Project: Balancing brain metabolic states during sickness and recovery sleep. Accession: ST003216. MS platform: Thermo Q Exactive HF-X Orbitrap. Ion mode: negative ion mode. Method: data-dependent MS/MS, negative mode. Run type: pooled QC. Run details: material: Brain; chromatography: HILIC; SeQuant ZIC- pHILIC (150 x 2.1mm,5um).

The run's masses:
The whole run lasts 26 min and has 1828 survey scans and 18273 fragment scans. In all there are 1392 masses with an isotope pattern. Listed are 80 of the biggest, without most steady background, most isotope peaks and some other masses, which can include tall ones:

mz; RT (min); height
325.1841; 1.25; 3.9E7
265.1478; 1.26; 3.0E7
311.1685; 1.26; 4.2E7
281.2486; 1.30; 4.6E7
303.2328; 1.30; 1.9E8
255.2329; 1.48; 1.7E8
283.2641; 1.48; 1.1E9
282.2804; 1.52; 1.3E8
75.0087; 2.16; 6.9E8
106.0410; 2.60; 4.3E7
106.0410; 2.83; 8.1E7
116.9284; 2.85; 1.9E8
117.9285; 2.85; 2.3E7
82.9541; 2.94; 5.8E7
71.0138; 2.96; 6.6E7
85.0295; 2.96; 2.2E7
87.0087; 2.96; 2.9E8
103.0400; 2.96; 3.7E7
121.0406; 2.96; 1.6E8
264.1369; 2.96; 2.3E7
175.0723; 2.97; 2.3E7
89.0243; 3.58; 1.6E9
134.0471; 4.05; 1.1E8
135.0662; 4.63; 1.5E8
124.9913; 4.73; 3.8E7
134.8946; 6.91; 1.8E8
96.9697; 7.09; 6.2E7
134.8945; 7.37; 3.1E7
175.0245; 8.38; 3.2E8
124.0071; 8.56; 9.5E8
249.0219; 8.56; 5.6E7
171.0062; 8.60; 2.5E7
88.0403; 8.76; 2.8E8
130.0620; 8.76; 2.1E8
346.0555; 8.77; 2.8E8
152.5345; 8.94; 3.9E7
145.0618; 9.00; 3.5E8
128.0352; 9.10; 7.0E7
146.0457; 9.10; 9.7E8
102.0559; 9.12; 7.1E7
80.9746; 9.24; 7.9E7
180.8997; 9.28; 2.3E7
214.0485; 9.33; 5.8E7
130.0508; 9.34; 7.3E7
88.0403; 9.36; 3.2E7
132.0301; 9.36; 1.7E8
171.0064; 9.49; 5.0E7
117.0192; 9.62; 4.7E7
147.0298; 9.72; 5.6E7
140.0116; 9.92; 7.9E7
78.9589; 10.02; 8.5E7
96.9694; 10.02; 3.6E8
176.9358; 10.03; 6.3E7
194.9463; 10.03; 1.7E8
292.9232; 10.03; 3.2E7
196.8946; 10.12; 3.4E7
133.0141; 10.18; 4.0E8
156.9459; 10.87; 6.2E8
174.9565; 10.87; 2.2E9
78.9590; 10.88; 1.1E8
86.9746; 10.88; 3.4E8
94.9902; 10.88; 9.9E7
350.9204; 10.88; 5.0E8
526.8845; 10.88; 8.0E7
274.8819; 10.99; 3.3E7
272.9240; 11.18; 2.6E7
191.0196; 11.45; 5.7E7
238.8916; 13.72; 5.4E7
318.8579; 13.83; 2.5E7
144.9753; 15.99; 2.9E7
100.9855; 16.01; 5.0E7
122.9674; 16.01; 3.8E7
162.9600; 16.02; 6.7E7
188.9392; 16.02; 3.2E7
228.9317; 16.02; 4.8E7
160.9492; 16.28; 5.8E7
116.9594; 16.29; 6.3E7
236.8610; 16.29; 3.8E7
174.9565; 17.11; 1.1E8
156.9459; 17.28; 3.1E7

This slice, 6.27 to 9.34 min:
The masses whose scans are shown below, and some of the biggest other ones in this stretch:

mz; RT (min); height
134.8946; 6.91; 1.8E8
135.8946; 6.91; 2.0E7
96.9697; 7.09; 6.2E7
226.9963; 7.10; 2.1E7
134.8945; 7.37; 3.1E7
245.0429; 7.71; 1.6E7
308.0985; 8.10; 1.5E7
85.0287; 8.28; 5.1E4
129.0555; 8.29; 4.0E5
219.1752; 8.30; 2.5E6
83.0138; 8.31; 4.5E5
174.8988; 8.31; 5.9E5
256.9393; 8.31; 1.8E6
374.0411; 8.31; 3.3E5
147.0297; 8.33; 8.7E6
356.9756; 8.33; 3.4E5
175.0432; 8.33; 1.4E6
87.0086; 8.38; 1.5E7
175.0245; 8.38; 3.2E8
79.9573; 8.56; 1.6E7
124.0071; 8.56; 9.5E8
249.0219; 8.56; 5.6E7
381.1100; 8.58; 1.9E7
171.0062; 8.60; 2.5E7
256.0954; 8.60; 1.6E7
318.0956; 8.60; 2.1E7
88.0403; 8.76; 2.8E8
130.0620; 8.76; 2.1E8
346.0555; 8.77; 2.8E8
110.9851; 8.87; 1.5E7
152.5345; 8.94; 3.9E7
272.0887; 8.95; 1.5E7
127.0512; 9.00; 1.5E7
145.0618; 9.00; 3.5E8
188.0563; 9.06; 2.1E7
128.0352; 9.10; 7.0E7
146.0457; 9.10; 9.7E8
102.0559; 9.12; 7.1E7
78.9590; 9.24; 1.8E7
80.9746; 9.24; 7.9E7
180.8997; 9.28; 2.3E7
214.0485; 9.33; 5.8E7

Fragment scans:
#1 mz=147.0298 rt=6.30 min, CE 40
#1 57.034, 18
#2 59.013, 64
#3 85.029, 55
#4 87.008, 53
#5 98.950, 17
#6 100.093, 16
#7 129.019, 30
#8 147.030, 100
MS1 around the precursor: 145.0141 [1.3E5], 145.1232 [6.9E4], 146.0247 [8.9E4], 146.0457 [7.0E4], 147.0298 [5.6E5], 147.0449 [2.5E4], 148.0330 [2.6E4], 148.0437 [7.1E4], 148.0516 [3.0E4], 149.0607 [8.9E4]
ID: Composition C5H7O5-; not identified further. Estimated probability 1.00.
Peaks: 57.034 = C3H5O- loss of C2H2O4; 59.013 = C2H3O2- loss of C3H4O3; 85.029 = C4H5O2- loss of CH2O3; 87.008 = C3H3O3- loss of C2H4O2; 129.019 = C5H5O4- loss of H2O; 147.030 = C5H7O5- precursor

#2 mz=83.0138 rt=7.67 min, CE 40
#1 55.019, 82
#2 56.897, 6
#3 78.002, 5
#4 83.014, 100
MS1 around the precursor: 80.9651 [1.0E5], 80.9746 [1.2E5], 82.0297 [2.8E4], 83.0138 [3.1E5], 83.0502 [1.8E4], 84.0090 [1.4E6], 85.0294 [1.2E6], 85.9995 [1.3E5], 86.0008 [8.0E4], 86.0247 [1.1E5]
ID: Ion C4H3O2-, likely [M-H]- of C4H4O2; structure open. Estimated probability 0.92.
Candidates for C4H4O2 [M-H]-, with the chance of each: Penitricin D, C=C1C(=O)C1O: 0.28; 2(5H)-Furanone, O=C1C=CCO1: 0.09; 2-methylideneoxetan-3-one, C=C1OCC1=O: 0.05; not listed: 0.58
Peaks: 55.019 = C3H3O- loss of CO; 83.014 = C4H3O2- precursor

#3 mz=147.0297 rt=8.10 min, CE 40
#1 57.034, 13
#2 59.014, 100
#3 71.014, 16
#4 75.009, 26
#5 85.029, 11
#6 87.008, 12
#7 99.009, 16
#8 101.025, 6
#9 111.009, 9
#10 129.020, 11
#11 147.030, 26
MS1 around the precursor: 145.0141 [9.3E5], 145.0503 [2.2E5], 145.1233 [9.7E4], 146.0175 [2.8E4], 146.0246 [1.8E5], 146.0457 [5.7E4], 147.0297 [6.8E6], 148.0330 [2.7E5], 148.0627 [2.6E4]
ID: Composition C5H7O5-; not identified further. May be an in-source fragment. Estimated probability 1.00.
Peaks: 57.034 = C3H5O- loss of C2H2O4; 59.014 = C2H3O2- loss of C3H4O3; 71.014 = C3H3O2- loss of C2H4O3; 75.009 = C2H3O3- loss of C3H4O2; 85.029 = C4H5O2- loss of CH2O3; 87.008 = C3H3O3- loss of C2H4O2; 99.009 = C4H3O3- loss of CH4O2; 101.025 = C4H5O3- loss of CH2O2; 111.009 = C5H3O3- loss of 2 H2O; 129.020 = C5H5O4- loss of H2O; 147.030 = C5H7O5- precursor

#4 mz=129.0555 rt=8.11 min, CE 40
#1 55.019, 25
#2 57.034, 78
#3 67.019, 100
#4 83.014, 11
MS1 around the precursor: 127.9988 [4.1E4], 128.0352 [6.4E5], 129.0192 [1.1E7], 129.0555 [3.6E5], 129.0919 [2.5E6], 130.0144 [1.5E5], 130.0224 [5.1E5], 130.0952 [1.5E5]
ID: Composition C6H9O3-; not identified further. Estimated probability 1.00.
Peaks: 55.019 = C3H3O- loss of C3H6O2; 57.034 = C3H5O- loss of C3H4O2; 67.019 = C4H3O- loss of C2H6O2; 83.014 = C4H3O2- loss of C2H6O

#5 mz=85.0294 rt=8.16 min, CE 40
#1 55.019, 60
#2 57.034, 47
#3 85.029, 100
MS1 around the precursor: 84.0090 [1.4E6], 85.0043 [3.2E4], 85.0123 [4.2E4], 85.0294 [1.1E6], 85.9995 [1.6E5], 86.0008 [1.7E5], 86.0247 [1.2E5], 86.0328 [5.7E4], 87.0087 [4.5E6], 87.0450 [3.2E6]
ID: This mass peaks at the same time as that of scan 1, whose fragments include this mass, so it may be a piece formed before the scan. Without that clue: Ion C4H5O2-, likely [M-H]- of C4H6O2; structure open. Estimated probability 0.99.
Candidates for C4H6O2 [M-H]-, with the chance of each: Methacrylic acid, C=C(C)C(=O)O: 0.33; Crotonic acid, CC=CC(=O)O: 0.14; not listed: 0.53
Peaks: 55.019 = C3H3O- loss of CH2O; 57.034 = C3H5O- loss of CO; 85.029 = C4H5O2- precursor

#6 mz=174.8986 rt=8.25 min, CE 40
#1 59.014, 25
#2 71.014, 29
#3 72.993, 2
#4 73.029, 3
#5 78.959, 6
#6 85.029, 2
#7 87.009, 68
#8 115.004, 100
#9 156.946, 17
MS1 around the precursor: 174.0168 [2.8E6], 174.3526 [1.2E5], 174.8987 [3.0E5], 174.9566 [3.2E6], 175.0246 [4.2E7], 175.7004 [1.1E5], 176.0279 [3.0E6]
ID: Likely inorganic or metal-containing ion. This scan alone may not settle the call. Estimated probability 0.78. The spectrum may be mixed.

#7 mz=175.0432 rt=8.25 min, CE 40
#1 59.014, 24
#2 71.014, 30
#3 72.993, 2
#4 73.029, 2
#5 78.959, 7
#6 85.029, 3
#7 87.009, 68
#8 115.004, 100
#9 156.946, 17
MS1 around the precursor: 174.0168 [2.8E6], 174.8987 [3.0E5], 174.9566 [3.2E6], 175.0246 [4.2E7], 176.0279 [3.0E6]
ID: No formula scored well. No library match. The spectrum may be mixed.

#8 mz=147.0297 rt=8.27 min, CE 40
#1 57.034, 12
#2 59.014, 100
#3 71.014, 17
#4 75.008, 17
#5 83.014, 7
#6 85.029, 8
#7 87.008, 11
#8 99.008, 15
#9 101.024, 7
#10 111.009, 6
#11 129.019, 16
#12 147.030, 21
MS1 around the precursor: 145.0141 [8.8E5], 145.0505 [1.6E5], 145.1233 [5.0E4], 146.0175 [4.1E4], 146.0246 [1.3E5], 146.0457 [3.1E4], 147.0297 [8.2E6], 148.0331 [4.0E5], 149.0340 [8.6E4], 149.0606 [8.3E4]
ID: Composition C5H7O5-; not identified further. May be an in-source fragment. Estimated probability 1.00.
Peaks: 57.034 = C3H5O- loss of C2H2O4; 59.014 = C2H3O2- loss of C3H4O3; 71.014 = C3H3O2- loss of C2H4O3; 75.008 = C2H3O3- loss of C3H4O2; 83.014 = C4H3O2- loss of CH2O2 + H2O; 85.029 = C4H5O2- loss of CH2O3; 87.008 = C3H3O3- loss of C2H4O2; 99.008 = C4H3O3- loss of CH4O2; 101.024 = C4H5O3- loss of CH2O2; 111.009 = C5H3O3- loss of 2 H2O; 129.019 = C5H5O4- loss of H2O; 147.030 = C5H7O5- precursor

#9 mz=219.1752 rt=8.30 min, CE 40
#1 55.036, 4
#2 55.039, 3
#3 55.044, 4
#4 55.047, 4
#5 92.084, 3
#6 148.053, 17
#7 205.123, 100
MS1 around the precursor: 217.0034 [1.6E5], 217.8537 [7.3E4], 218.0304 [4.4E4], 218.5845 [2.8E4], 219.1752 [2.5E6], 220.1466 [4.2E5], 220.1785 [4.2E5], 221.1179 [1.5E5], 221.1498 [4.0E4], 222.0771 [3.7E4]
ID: Best ion formula, uncertain: C15H23O-. Some main peaks are unassigned, so the spectrum may be mixed.

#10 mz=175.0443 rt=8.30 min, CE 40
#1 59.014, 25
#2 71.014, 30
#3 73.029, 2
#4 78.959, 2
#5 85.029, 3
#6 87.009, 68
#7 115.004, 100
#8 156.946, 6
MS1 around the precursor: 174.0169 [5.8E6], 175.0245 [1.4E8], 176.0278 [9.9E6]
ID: No formula scored well. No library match. The spectrum may be mixed.

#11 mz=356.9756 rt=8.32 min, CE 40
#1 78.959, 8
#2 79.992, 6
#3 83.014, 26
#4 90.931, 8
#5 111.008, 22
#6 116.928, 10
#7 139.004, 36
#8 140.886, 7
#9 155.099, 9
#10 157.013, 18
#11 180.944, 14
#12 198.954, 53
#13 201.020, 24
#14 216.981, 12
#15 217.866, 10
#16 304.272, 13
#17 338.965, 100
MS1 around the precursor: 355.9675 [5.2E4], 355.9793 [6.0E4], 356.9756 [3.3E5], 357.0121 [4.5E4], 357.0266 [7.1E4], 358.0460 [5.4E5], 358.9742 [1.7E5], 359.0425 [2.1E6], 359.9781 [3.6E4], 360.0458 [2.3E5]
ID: Best ion formula, uncertain: C13H11O6P2S-. Estimated probability 0.88.
Peaks: 78.959 = O3P-; 83.014 = C4H3O2-; 111.008 = C5H3O3-; 338.965 = C13H9O5P2S- loss of H2O

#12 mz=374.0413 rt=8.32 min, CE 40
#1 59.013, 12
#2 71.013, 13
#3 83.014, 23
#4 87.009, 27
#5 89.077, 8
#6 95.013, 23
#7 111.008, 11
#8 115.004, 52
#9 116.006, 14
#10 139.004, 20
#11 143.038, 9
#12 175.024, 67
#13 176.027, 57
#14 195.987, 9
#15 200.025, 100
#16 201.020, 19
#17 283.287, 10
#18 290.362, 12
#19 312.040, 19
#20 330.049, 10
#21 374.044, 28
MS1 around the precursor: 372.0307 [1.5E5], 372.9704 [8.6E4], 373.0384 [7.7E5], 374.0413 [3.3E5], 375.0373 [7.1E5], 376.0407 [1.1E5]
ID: Formula candidates: C16H12ClF3NO4- 0.10. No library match.

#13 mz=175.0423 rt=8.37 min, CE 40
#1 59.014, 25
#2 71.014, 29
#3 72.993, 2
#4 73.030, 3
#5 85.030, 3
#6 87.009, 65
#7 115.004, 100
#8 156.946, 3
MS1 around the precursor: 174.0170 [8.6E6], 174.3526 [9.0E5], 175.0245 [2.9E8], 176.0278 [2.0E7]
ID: No formula scored well. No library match. The spectrum may be mixed.

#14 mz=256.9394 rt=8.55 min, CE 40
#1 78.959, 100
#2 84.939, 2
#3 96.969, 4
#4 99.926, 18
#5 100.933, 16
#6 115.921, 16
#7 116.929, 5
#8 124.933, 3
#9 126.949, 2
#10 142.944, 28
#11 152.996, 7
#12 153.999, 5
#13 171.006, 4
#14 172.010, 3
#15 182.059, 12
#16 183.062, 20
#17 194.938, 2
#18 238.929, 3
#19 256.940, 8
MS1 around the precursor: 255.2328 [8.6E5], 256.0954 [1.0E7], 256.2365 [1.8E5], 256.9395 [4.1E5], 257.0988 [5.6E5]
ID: Likely inorganic or metal-containing ion. Estimated probability 0.65. The spectrum may be mixed.

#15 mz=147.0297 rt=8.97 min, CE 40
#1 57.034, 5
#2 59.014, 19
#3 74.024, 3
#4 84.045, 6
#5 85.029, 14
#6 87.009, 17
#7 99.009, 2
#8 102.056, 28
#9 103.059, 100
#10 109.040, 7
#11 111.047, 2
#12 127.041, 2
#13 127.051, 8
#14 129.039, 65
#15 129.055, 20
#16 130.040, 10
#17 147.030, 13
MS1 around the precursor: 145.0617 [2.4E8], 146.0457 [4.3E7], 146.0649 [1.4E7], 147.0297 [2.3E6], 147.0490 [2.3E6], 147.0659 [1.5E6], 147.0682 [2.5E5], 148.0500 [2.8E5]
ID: Composition C5H7O5-; not identified further. Some main peaks are unassigned, so the spectrum may be mixed. The spectrum may be mixed.

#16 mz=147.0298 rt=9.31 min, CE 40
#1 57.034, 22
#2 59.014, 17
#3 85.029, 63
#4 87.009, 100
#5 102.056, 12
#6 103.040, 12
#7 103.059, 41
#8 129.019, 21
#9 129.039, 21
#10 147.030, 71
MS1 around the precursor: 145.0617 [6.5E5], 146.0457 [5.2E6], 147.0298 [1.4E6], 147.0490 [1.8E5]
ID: Neutral formula C5H8O5 ([M-H]-); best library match Citramalic acid, SMILES CC(O)(CC(=O)O)C(=O)O. Stereochemistry is not determined. (Lipids and lipid-like molecules > Fatty Acyls).
Peaks: 57.034 = C3H5O- loss of C2H2O4; 59.014 = C2H3O2- acetate or sugar cross-ring ion; 85.029 = C4H5O2- loss of CH2O3; 87.009 = C3H3O3- loss of C2H4O2; 103.040 = C4H7O3- loss of CO2; 129.019 = C5H5O4- loss of H2O; 147.030 = C5H7O5- precursor

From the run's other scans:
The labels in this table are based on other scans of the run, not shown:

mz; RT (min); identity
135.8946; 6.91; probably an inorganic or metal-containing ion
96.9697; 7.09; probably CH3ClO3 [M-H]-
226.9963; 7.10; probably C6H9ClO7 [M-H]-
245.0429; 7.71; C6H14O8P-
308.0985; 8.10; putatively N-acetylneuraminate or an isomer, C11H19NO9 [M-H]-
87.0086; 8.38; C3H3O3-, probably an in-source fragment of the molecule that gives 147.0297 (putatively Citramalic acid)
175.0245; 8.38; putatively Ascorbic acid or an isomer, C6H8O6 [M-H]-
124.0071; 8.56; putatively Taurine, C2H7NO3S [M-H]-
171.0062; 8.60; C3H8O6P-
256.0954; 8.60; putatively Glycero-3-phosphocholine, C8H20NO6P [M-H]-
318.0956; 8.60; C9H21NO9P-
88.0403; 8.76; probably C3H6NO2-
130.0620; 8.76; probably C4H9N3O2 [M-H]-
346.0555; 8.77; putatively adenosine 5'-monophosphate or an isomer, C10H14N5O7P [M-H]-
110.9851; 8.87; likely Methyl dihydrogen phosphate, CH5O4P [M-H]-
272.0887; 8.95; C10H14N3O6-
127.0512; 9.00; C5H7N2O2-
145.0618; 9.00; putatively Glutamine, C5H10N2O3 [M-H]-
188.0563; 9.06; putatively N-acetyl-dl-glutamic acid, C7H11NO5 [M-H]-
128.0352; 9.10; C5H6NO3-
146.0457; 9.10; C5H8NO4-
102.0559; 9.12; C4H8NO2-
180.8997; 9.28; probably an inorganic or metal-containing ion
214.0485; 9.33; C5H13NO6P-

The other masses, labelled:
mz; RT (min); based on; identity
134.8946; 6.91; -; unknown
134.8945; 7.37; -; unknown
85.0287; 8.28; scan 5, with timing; C4H5O2-, probably an in-source fragment of the molecule that gives 147.0297 (putatively Citramalic acid)
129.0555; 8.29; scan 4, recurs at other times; C6H9O3- (perhaps background, or a peak's tail)
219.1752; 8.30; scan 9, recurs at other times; tentatively C15H23O- (the spectrum may be mixed) (perhaps background, or a peak's tail)
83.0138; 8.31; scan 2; probably C4H4O2 [M-H]-
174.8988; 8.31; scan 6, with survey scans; probably an isotope peak of 172.9008
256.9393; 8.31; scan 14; probably an inorganic or metal-containing ion
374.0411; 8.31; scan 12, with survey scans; probably an isotope peak of 373.0385
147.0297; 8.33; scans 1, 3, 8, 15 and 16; putatively Citramalic acid, C5H8O5 [M-H]-
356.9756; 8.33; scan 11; tentatively C13H11O6P2S-
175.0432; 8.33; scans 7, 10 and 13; unknown
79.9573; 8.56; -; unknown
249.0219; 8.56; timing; probably [2M-H]- of the molecule that gives 124.0071 (putatively Taurine)
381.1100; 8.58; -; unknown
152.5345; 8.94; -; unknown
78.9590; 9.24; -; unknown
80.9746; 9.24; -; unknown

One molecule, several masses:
- At 8.33 min, 3 masses probably come from one molecule, putatively Citramalic acid (C5H8O5): 147.0297 [M-H]-, 85.0287 fragment and 87.0086 fragment.
- At 8.56 min, 2 masses probably come from one molecule, putatively Taurine (C2H7NO3S): 124.0071 [M-H]- and 249.0219 [2M-H]-.